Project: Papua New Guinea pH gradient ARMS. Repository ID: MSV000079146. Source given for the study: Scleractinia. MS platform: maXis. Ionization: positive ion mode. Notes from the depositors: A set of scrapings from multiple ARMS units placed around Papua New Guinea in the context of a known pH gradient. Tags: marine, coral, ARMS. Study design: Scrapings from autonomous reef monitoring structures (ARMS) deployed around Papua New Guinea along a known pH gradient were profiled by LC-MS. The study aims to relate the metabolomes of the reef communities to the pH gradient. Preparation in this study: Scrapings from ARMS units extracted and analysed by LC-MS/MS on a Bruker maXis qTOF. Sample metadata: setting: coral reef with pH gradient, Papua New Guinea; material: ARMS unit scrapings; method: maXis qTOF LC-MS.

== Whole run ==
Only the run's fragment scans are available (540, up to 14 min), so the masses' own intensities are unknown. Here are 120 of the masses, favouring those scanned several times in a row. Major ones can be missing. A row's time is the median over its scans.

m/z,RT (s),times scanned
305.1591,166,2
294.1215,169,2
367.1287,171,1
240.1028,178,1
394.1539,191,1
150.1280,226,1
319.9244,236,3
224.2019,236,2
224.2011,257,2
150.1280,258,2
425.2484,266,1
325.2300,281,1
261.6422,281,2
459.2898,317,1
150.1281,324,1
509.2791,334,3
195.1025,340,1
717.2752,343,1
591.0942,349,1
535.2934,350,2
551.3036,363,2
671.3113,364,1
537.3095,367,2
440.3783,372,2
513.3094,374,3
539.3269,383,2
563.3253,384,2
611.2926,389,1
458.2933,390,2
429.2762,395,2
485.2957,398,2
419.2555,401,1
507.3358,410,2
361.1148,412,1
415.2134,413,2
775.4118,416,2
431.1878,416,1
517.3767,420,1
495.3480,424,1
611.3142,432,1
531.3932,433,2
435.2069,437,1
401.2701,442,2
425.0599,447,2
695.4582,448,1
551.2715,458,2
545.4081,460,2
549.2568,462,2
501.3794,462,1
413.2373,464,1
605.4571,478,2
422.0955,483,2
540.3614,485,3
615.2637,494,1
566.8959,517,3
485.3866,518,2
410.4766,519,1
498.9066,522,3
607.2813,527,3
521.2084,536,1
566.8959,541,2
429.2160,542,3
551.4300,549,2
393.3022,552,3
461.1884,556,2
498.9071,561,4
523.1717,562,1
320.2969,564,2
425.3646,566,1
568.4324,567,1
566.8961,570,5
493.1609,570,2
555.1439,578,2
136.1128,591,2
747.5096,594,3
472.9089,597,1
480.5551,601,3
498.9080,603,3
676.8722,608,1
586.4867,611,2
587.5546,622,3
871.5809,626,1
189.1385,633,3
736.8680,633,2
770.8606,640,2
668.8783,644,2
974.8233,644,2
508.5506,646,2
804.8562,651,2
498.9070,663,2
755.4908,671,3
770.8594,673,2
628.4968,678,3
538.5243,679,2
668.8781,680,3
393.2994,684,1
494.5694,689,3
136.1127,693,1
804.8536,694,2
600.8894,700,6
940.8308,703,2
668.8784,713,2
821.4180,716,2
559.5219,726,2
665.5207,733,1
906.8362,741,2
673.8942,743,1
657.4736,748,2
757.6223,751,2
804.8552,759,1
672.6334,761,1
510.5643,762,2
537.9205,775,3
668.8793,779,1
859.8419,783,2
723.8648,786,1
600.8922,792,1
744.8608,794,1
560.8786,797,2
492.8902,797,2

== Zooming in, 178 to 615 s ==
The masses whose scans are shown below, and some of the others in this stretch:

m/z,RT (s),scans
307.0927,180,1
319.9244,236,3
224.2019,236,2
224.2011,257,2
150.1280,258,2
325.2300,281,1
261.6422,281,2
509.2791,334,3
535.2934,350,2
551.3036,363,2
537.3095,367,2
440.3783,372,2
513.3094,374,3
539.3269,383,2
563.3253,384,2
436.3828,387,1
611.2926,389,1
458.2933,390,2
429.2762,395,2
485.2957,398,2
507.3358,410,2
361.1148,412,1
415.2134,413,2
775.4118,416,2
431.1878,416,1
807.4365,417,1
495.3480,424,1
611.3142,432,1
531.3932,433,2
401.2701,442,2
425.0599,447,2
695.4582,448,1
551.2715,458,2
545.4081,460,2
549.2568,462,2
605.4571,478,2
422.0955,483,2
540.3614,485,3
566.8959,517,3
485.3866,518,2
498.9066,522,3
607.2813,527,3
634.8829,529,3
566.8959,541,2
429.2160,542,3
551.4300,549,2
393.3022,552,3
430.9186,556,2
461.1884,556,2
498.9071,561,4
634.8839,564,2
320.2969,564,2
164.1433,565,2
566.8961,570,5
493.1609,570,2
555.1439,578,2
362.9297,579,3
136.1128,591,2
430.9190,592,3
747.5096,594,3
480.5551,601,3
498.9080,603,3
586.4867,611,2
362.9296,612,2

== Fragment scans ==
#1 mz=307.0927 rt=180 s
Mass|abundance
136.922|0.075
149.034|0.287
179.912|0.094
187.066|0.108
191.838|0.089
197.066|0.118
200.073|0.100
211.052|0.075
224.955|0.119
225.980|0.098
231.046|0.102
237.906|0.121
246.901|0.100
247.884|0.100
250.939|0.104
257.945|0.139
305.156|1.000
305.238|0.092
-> Tentative composition C12H16N2NaO6+. Another ion of the same compound would help confirm this. Some main peaks are unassigned, so the spectrum may be mixed.

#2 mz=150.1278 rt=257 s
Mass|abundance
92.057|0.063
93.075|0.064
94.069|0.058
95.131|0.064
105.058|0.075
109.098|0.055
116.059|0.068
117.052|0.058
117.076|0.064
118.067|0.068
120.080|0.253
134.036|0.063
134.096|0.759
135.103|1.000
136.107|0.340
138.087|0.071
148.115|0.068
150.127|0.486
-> Tentative composition C10H16N+. This scan alone may not settle the call.
Peak assignments:
  120.080 C8H10N+ (loss of C2H6)
  134.096 C9H12N+ (loss of CH4)
  150.127 C10H16N+ precursor

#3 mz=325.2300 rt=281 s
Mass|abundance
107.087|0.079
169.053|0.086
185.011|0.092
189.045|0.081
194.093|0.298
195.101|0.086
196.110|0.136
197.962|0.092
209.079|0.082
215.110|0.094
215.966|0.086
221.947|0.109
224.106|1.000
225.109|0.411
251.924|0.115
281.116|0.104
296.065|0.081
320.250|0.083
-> Tentative composition C21H29N2O+. This scan alone may not settle the call.
Peak assignments:
  107.087 C8H11+
  196.110 C14H14N+ (loss of C7H15NO)
  224.106 C15H14NO+ (loss of C6H15N)

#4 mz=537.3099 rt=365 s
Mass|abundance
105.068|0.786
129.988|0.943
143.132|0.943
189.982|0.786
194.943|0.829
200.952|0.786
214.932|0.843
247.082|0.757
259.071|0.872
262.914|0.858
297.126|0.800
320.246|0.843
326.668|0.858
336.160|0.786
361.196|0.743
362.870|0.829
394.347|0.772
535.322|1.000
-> Tentative composition C24H52NaO7P2+. Another ion of the same compound would help confirm this.

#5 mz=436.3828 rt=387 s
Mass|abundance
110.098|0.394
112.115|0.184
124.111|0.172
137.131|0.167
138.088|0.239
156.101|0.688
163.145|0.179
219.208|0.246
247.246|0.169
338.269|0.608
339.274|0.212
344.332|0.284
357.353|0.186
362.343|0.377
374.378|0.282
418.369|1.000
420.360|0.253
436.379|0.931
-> Tentative composition C27H50NO3+.
Peak assignments:
  124.111 C8H14N+
  137.131 C10H17+
  156.101 C8H14NO2+
  219.208 C16H27+
  338.269 C20H36NO3+ (loss of C7H14)
  344.332 C24H42N+ (loss of C3H8O3)
  357.353 C26H45+ (loss of CH5NO3)
  362.343 C24H44NO+ (loss of C3H6O2)
  374.378 C26H48N+ (loss of CH2O3)
  418.369 C27H48NO2+ (loss of H2O)
  436.379 C27H50NO3+ precursor

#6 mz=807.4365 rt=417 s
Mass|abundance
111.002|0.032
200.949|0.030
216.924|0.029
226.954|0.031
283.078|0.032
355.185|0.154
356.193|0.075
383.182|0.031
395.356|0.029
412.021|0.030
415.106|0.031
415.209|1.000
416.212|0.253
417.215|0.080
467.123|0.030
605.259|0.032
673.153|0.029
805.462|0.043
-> Tentative composition C44H64NaO12+.
Peak assignments:
  355.185 C20H28NaO4+

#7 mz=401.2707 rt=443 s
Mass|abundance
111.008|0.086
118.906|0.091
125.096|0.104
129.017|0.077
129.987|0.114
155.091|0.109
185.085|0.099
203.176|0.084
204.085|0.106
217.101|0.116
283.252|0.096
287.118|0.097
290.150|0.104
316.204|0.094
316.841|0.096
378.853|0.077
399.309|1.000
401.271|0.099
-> Tentative composition C23H38NaO4+. Another ion of the same compound would help confirm this. Some main peaks are unassigned, so the spectrum may be mixed.

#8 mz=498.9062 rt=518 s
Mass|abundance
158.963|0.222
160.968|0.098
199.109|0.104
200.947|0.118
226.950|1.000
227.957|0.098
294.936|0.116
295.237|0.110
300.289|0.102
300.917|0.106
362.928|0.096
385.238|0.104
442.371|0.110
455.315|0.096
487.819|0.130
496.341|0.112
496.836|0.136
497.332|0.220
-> Likely inorganic or metal-containing ion. This scan alone may not settle the call.

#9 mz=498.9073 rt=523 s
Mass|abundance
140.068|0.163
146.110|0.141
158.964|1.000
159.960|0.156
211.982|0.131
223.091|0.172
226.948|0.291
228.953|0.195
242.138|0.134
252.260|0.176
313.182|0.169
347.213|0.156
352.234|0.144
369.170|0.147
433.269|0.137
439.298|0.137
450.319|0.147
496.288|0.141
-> Likely inorganic or metal-containing ion. This scan alone may not settle the call.

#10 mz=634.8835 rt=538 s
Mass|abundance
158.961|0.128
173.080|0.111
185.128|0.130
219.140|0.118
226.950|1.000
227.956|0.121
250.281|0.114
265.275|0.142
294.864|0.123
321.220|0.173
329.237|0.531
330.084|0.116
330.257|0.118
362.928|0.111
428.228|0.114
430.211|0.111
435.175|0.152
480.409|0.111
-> Likely inorganic or metal-containing ion. This scan alone may not settle the call.

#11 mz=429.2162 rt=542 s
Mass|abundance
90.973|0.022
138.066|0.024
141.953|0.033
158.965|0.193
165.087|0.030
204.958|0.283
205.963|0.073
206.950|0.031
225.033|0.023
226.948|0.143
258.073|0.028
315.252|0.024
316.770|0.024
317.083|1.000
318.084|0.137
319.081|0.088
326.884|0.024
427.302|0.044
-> Tentative composition C22H29N4O5+. This spectrum alone may not be enough to confirm it. Some main peaks are unassigned, so the spectrum may be mixed.

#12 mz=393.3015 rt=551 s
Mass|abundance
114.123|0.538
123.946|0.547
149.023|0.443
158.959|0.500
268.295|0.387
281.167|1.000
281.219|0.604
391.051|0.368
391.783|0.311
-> The ion is C22H42NaO4+. This scan alone may not settle the call.

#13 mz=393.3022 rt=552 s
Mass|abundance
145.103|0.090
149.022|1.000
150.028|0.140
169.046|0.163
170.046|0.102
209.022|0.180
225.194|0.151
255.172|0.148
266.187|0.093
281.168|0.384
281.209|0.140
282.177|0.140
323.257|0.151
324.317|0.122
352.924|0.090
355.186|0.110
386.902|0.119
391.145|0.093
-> The ion is C22H42NaO4+. This scan alone may not settle the call.

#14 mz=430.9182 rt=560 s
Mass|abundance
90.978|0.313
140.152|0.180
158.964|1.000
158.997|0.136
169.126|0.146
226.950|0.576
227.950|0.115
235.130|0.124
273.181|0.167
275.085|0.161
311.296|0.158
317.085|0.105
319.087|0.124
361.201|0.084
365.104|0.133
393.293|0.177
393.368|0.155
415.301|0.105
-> Likely inorganic or metal-containing ion. This scan alone may not settle the call.

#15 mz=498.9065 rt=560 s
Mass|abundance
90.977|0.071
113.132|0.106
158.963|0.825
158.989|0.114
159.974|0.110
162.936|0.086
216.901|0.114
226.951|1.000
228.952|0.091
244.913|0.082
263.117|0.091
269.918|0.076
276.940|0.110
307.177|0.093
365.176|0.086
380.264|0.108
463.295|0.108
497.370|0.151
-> Likely inorganic or metal-containing ion. This scan alone may not settle the call.

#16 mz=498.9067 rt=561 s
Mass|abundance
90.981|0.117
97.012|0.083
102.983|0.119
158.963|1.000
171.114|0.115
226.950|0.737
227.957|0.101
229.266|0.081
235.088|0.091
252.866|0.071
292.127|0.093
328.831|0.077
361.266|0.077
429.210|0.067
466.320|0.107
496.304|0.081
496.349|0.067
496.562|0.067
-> Likely inorganic or metal-containing ion. This scan alone may not settle the call.

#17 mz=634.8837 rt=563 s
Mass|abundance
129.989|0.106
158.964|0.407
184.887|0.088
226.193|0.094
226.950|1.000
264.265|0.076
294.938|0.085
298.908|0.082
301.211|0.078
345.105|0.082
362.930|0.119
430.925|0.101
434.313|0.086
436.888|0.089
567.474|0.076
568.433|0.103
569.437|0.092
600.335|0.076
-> Likely inorganic or metal-containing ion. This scan alone may not settle the call.

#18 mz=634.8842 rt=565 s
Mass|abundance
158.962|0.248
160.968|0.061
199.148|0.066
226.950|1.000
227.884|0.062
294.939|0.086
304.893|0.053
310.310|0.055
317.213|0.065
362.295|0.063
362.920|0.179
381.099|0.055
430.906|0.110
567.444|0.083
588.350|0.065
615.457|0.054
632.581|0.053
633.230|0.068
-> Likely inorganic or metal-containing ion. This scan alone may not settle the call.

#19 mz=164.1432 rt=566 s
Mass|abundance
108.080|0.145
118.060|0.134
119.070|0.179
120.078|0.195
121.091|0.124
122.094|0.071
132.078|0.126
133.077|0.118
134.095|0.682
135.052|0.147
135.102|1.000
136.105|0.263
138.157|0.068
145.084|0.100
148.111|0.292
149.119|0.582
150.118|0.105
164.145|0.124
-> C11H18N+; most likely C11H17N as [M+H]+. No structure assigned. This scan alone may not settle the call.
Peak assignments:
  108.080 C7H10N+ (loss of C4H8)
  134.095 C9H12N+ (loss of C2H6)
  148.111 C10H14N+ (loss of CH4)
  164.145 C11H18N+ precursor

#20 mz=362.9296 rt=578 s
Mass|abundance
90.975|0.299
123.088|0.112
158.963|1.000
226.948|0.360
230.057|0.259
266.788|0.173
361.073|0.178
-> Likely salt cluster ion.

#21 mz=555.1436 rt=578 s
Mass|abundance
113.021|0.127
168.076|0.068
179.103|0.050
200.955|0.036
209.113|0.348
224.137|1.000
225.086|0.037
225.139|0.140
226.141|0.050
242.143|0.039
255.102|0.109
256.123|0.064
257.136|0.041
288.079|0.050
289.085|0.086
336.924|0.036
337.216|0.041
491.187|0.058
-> Tentative composition C25H27ClF3N4O3S+.

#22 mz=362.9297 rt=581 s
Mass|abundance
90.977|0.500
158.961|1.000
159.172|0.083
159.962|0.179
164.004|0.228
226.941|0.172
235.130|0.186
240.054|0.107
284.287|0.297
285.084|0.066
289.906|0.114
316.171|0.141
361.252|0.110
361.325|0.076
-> Likely salt cluster ion. This scan alone may not settle the call.

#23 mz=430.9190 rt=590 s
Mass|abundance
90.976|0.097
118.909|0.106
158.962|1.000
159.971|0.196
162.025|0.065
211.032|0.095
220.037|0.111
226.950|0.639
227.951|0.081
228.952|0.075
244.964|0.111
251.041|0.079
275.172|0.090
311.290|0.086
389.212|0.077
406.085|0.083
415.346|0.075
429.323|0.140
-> Likely inorganic or metal-containing ion.

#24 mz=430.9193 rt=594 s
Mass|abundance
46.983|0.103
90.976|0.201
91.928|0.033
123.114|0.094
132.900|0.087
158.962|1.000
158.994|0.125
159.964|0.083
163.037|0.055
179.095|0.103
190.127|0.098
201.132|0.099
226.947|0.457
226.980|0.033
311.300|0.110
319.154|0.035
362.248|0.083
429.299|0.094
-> Likely inorganic or metal-containing ion.

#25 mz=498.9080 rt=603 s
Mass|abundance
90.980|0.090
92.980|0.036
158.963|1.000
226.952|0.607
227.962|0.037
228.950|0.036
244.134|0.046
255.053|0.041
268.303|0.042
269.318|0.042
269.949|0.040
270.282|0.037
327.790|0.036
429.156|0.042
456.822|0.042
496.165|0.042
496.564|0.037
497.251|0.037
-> Likely inorganic or metal-containing ion.

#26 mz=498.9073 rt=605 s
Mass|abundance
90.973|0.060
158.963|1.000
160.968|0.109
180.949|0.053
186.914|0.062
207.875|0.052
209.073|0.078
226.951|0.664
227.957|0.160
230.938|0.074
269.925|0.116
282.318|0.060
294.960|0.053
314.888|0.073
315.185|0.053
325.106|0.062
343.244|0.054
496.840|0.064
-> Likely inorganic or metal-containing ion. This scan alone may not settle the call.

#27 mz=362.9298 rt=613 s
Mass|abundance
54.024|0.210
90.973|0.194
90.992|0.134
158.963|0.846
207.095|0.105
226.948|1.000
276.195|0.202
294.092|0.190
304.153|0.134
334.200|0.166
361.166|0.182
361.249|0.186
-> Likely salt cluster ion.

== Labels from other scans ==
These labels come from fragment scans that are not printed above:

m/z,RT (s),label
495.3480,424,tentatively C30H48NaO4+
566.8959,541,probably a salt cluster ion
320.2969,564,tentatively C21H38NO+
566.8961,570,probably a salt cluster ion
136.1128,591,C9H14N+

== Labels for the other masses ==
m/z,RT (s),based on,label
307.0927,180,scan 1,tentatively C12H16N2NaO6+ (the spectrum may be mixed)
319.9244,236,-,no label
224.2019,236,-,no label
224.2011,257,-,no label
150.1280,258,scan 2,tentatively C10H16N+
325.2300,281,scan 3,tentatively C21H29N2O+
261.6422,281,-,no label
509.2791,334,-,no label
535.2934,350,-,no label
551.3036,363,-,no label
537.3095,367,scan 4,tentatively C24H52NaO7P2+
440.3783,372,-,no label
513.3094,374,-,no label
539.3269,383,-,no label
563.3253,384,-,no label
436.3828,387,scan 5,tentatively C27H50NO3+
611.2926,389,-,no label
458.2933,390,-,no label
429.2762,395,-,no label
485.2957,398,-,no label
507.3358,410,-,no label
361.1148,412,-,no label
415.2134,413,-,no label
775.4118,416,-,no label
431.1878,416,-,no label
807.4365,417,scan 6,tentatively C44H64NaO12+
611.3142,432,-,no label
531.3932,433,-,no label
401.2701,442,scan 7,tentatively C23H38NaO4+ (the spectrum may be mixed)
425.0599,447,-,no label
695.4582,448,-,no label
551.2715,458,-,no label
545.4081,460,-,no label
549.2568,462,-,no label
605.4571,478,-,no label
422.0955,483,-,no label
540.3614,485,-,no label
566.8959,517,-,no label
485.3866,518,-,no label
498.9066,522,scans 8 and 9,probably an inorganic or metal-containing ion
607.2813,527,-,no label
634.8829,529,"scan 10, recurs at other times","probably an inorganic or metal-containing ion (perhaps background, or a peak's tail)"
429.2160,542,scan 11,tentatively C22H29N4O5+ (the spectrum may be mixed)
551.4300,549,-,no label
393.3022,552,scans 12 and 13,probably C22H42NaO4+
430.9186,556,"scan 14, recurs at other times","probably an inorganic or metal-containing ion (perhaps background, or a peak's tail)"
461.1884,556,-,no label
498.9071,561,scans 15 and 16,probably an inorganic or metal-containing ion
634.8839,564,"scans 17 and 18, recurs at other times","probably an inorganic or metal-containing ion (perhaps background, or a peak's tail)"
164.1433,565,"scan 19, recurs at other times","probably C11H17N [M+H]+ (perhaps background, or a peak's tail)"
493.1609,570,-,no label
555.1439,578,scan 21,tentatively C25H27ClF3N4O3S+
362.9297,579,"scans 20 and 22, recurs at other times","probably a salt cluster ion (perhaps background, or a peak's tail)"
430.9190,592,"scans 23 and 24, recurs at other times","probably an inorganic or metal-containing ion (perhaps background, or a peak's tail)"
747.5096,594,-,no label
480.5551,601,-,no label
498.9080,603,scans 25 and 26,probably an inorganic or metal-containing ion
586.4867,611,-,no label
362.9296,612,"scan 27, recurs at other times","probably a salt cluster ion (perhaps background, or a peak's tail)"